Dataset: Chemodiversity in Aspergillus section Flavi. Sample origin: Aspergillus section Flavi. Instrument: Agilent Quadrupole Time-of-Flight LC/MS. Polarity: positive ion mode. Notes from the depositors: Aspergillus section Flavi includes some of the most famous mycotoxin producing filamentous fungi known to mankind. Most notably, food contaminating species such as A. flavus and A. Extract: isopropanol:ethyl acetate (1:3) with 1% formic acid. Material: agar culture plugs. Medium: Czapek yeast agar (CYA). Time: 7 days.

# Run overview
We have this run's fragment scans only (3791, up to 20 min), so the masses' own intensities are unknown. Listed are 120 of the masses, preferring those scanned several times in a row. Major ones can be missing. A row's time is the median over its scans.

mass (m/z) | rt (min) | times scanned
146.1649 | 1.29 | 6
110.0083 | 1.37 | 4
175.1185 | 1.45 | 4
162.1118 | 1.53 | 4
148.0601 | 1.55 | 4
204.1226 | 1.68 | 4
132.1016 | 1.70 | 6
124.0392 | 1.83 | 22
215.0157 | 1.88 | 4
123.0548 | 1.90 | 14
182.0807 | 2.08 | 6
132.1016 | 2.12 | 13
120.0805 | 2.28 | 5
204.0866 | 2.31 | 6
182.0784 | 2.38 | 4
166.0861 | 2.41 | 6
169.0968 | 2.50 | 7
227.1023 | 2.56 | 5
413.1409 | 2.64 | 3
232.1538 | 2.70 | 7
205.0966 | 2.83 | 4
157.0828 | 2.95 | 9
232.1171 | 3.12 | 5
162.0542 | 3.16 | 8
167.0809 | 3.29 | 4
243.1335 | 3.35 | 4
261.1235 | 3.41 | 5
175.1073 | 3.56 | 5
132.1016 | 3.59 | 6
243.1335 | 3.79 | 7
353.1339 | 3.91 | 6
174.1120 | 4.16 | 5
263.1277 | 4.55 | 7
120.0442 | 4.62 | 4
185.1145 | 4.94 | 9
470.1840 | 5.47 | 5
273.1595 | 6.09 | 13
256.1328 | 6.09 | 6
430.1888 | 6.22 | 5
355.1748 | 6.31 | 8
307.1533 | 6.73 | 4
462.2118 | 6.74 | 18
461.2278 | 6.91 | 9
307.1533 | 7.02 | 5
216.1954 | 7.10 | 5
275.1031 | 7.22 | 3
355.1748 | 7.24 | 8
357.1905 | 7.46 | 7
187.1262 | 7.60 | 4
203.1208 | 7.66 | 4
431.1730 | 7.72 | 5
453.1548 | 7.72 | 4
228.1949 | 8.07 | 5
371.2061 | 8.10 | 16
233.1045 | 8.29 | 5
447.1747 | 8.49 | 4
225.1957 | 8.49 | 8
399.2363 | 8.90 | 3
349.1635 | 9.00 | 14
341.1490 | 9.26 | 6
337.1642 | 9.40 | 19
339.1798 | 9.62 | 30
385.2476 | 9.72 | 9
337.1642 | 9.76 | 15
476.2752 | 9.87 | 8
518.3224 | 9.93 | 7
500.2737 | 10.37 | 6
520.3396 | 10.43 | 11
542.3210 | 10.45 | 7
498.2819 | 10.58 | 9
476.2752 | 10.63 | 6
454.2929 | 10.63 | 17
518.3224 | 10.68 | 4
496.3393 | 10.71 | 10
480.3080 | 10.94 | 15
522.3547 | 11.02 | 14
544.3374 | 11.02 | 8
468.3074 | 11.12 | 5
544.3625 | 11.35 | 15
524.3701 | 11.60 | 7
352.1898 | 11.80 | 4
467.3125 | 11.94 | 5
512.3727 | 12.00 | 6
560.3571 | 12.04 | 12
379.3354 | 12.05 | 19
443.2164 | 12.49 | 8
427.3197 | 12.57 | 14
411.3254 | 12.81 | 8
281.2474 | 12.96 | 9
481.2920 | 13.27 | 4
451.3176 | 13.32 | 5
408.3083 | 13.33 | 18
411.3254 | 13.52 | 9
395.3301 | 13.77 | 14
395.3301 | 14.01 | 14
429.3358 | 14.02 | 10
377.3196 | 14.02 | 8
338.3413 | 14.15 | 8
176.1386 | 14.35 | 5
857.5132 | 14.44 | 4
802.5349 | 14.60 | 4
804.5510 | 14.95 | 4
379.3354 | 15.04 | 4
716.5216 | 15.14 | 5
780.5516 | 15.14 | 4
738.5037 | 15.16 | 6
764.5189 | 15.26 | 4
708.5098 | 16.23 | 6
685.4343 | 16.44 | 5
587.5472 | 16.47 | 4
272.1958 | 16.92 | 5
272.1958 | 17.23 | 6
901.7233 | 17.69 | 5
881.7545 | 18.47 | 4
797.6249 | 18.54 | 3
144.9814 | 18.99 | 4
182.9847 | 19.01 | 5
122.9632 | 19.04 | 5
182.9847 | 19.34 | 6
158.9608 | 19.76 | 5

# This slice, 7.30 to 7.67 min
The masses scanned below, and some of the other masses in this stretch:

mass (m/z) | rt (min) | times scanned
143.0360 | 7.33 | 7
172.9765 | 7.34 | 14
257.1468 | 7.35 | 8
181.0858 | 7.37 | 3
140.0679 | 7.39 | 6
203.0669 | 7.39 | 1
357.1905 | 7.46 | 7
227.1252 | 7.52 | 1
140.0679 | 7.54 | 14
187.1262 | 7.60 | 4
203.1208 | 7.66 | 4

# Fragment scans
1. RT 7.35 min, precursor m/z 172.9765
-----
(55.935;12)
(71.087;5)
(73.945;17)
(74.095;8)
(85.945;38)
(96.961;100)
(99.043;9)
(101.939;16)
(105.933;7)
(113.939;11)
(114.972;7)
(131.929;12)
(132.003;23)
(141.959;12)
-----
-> Reads as inorganic or metal-containing ion.

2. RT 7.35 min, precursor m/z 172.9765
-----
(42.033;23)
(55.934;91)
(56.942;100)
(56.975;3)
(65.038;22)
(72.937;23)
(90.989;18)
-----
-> Reads as inorganic or metal-containing ion.

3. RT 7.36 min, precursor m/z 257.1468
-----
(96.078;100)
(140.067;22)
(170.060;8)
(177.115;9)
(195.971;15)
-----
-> The ion is C10H22N2NaO4+.
Fragment ions: 140.067 = C5H11NNaO2+ | 96.078 = C4H11NNa+

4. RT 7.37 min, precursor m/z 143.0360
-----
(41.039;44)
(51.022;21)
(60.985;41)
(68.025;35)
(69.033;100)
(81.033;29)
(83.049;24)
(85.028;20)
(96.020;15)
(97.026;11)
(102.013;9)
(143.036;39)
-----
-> Fragments with one fitting formula: 51.022 C4H3+, 41.039 C3H5+.

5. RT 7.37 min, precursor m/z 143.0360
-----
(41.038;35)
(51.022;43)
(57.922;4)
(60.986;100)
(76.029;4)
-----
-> Fragments with one fitting formula: 51.022 C4H3+, 41.038 C3H5+.

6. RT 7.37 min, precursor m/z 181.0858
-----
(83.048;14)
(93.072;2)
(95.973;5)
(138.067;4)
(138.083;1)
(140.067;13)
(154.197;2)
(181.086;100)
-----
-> The ion is C10H13O3+. This scan alone may not settle the call.

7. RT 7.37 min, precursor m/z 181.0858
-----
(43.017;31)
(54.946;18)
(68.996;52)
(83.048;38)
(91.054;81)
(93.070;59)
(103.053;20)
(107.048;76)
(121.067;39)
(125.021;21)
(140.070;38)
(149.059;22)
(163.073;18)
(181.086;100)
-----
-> Ion C10H13O3+, likely [M+H]+ of C10H12O3; structure open.
Candidates for C10H12O3 [M+H]+, with the chance of each: methyl (E)-3-(3-oxocyclohexen-1-yl)prop-2-enoate, COC(=O)C=CC1=CC(=O)CCC1, p=0.05 | COC(=O)C12C(=O)CC3CCC1C32, p=0.04 | methyl 2-(1-methyl-4-oxocyclohexa-2,5-dien-1-yl)acetate, COC(=O)CC1(C)C=CC(=O)C=C1, p=0.04 | other, p=0.87
Fragment ions: 181.086 = C10H13O3+ (precursor) | 149.059 = C9H9O2+ (loss of CH4O) | 107.048 = C7H7O+ (loss of C3H6O2) | 93.070 = C7H9+ (loss of C3H4O3) | 91.054 = C7H7+ (loss of C3H6O3) | 83.048 = C5H7O+ (loss of C5H6O2) | 68.996 = C3HO2+ | 43.017 = C2H3O+

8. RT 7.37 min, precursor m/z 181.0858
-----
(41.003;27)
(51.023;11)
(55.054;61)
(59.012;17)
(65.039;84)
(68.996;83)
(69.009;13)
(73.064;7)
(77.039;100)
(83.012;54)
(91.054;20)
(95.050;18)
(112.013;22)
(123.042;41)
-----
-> Ion C10H13O3+, likely [M+H]+ of C10H12O3; structure open.
Candidates for C10H12O3 [M+H]+, with the chance of each: Anisyl acetate, COc1ccc(COC(C)=O)cc1, p=0.13 | other, p=0.87
Fragment ions: 91.054 = C7H7+ (loss of C3H6O3) | 83.012 = C4H3O2+ (loss of C6H10O) | 77.039 = C6H5+ | 73.064 = C4H9O+ | 65.039 = C5H5+ | 59.012 = C2H3O2+ | 55.054 = C4H7+ | 51.023 = C4H3+ | 41.003 = C2HO+

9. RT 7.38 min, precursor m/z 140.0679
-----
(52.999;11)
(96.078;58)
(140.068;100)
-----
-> Ion C5H11NNaO2+, likely [M+Na]+ of C5H11NO2; structure open.
Candidates for C5H11NO2 [M+Na]+, with the chance of each: Amyl nitrite, CC(C)CCON=O, p=0.14 | VALINE, CC(C)C(N)C(=O)O, p=0.05 | Isovaline, CCC(C)(N)C(=O)O, p=0.03 | other, p=0.78
Fragment ions: 140.068 = C5H11NNaO2+ (precursor) | 96.078 = C4H11NNa+ (loss of CO2) | 52.999 = CH2NaO+ (loss of C4H9NO)

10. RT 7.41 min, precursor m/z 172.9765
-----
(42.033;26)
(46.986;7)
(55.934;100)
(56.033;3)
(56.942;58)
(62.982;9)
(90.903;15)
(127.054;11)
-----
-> Reads as inorganic or metal-containing ion.

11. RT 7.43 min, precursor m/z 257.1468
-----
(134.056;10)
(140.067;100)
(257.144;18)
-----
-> Tentative composition C10H22N2NaO4+. Likely class: Carboxylic acids and derivatives.
Fragment ions: 257.144 = C10H22N2NaO4+ (precursor) | 140.067 = C5H11NNaO2+

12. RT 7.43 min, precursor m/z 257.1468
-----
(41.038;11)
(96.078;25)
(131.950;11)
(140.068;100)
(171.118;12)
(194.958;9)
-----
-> Tentative composition C10H22N2NaO4+. Likely class: Carboxylic acids and derivatives.
Fragment ions: 140.068 = C5H11NNaO2+ | 96.078 = C4H11NNa+ | 41.038 = C3H5+

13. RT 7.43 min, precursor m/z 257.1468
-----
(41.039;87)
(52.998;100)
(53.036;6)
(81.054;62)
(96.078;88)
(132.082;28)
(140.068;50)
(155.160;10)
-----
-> The ion is C10H22N2NaO4+.
Fragment ions: 140.068 = C5H11NNaO2+ | 96.078 = C4H11NNa+ | 41.039 = C3H5+

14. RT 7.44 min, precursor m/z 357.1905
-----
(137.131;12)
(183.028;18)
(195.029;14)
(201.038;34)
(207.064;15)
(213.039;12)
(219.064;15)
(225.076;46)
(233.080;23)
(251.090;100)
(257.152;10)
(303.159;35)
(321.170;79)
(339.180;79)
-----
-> Tentative composition C18H29O7+.
Fragment ions: 339.180 = C18H27O6+ (loss of H2O) | 321.170 = C18H25O5+ (loss of 2 H2O) | 303.159 = C18H23O4+ (loss of 3 H2O) | 257.152 = C17H21O2+ | 225.076 = C11H13O5+ | 213.039 = C9H9O6+ | 201.038 = C8H9O6+ | 183.028 = C8H7O5+ | 137.131 = C10H17+

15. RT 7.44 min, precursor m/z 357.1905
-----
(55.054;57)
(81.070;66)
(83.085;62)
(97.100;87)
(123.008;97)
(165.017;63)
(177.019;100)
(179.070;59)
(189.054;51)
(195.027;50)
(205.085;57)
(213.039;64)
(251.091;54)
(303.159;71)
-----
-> Tentative composition C18H29O7+. This scan alone may not settle the call.
Fragment ions: 303.159 = C18H23O4+ (loss of 3 H2O) | 213.039 = C9H9O6+ | 195.027 = C9H7O5+ | 189.054 = C11H9O3+ | 179.070 = C10H11O3+ | 177.019 = C9H5O4+ | 97.100 = C7H13+ | 83.085 = C6H11+ | 81.070 = C6H9+ | 55.054 = C4H7+

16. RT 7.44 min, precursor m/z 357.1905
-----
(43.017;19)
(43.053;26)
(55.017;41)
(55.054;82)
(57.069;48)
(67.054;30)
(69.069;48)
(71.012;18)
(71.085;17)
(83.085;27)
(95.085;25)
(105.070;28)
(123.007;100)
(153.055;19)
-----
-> Ion C18H29O7+, likely [M+H]+ of C18H28O7; structure open.
Fragment ions: 153.055 = C8H9O3+ | 105.070 = C8H9+ | 95.085 = C7H11+ | 83.085 = C6H11+ | 71.085 = C5H11+ | 71.012 = C3H3O2+ | 69.069 = C5H9+ | 67.054 = C5H7+ | 57.069 = C4H9+ | 55.054 = C4H7+ | 55.017 = C3H3O+ | 43.053 = C3H7+ | 43.017 = C2H3O+

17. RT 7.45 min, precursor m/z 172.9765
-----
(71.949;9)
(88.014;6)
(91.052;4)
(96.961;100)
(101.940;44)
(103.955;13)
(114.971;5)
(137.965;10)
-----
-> Probably not a sample metabolite as such: iron adduct ion, FeC4H7NO3+.

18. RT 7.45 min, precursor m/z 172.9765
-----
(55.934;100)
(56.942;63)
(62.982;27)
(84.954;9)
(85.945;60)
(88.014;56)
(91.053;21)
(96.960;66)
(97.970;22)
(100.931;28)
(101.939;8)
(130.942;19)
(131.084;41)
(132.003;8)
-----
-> Reads as inorganic or metal-containing ion.

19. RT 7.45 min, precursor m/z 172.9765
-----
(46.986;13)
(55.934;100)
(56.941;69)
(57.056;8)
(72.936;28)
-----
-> Reads as inorganic or metal-containing ion.

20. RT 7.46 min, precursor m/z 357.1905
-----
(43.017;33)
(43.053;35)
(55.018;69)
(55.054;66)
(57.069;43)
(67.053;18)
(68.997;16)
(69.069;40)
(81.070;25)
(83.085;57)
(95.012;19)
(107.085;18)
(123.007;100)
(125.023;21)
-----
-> Ion C18H29O7+, likely [M+H]+ of C18H28O7; structure open.
Fragment ions: 125.023 = C6H5O3+ | 107.085 = C8H11+ | 95.012 = C5H3O2+ | 83.085 = C6H11+ | 81.070 = C6H9+ | 69.069 = C5H9+ | 68.997 = C3HO2+ | 57.069 = C4H9+ | 55.054 = C4H7+ | 55.018 = C3H3O+ | 43.053 = C3H7+ | 43.017 = C2H3O+

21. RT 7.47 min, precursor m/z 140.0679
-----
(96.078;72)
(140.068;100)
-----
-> Tentative composition C5H11NNaO2+.
Fragment ions: 140.068 = C5H11NNaO2+ (precursor) | 96.078 = C4H11NNa+ (loss of CO2)

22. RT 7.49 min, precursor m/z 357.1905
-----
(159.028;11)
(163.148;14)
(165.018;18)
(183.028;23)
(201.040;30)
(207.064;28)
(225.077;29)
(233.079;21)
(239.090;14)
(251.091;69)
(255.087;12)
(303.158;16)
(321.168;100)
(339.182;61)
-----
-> Tentative composition C18H29O7+. This scan alone may not settle the call.

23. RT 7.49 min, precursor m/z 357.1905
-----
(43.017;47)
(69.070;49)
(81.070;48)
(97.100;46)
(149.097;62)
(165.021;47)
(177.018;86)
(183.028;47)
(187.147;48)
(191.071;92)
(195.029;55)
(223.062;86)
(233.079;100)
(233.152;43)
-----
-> Tentative composition C18H29O7+. This scan alone may not settle the call.
Fragment ions: 233.152 = C15H21O2+ | 195.029 = C9H7O5+ | 191.071 = C11H11O3+ | 187.147 = C14H19+ | 183.028 = C8H7O5+ | 177.018 = C9H5O4+ | 97.100 = C7H13+ | 81.070 = C6H9+ | 69.070 = C5H9+ | 43.017 = C2H3O+

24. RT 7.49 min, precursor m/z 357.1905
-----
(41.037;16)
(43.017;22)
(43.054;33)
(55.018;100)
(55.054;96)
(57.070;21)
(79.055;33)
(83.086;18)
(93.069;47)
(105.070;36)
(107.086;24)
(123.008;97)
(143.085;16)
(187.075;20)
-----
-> Tentative composition C18H29O7+. This scan alone may not settle the call.
Fragment ions: 187.075 = C12H11O2+ | 143.085 = C11H11+ | 107.086 = C8H11+ | 105.070 = C8H9+ | 93.069 = C7H9+ | 83.086 = C6H11+ | 79.055 = C6H7+ | 57.070 = C4H9+ | 55.054 = C4H7+ | 55.018 = C3H3O+ | 43.054 = C3H7+ | 43.017 = C2H3O+

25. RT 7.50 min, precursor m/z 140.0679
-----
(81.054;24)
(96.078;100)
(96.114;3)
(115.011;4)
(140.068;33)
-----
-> Ion C5H11NNaO2+, likely [M+Na]+ of C5H11NO2; structure open.
Fragment ions: 140.068 = C5H11NNaO2+ (precursor) | 96.078 = C4H11NNa+ (loss of CO2)

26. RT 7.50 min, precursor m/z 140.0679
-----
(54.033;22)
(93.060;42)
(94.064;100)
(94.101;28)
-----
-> Tentative composition C5H11NNaO2+. This scan alone may not settle the call.

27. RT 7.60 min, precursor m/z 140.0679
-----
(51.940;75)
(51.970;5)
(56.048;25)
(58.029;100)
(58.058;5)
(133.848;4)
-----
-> Tentative composition C5H11NNaO2+. This scan alone may not settle the call.
Fragment ions: 58.029 = C2H4NO+ (loss of C3H7NaO)

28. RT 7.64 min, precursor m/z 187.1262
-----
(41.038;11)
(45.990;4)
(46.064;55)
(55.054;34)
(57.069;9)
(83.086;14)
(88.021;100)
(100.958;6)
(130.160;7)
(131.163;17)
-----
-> Likely 3-cyclohexyl-1,1-dimethylthiourea, CN(C)C(=S)NC1CCCCC1 (C9H18N2S, [M+H]+).
Candidates for C9H18N2S [M+H]+, with the chance of each: 3-cyclohexyl-1,1-dimethylthiourea, CN(C)C(=S)NC1CCCCC1, p=0.77 | other, p=0.23
Fragment ions: 88.021 = C3H6NS+ (loss of C6H13N) | 83.086 = C6H11+ (*C1CCCCC1) | 57.069 = C4H9+ | 55.054 = C4H7+ | 46.064 = C2H8N+ | 41.038 = C3H5+

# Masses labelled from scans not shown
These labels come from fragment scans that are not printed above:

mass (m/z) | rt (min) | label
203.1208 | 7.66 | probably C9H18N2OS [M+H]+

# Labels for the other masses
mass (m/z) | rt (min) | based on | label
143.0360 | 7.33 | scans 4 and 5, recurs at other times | not assigned (perhaps background, or a peak's tail)
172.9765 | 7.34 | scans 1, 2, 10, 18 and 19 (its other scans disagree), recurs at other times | probably an inorganic or metal-containing ion (perhaps background, or a peak's tail)
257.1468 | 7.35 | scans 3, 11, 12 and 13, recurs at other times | C10H22N2NaO4+ (perhaps background, or a peak's tail)
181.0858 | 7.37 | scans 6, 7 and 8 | probably C10H12O3 [M+H]+
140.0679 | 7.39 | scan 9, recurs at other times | probably C5H11NO2 [M+Na]+ (perhaps background, or a peak's tail)
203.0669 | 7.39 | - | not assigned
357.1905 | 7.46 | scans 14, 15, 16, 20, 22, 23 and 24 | probably C18H28O7 [M+H]+
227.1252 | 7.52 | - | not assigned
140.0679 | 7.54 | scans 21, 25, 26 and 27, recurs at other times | probably C5H11NO2 [M+Na]+ (perhaps background, or a peak's tail)
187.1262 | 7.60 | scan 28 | likely 3-cyclohexyl-1,1-dimethylthiourea, C9H18N2S [M+H]+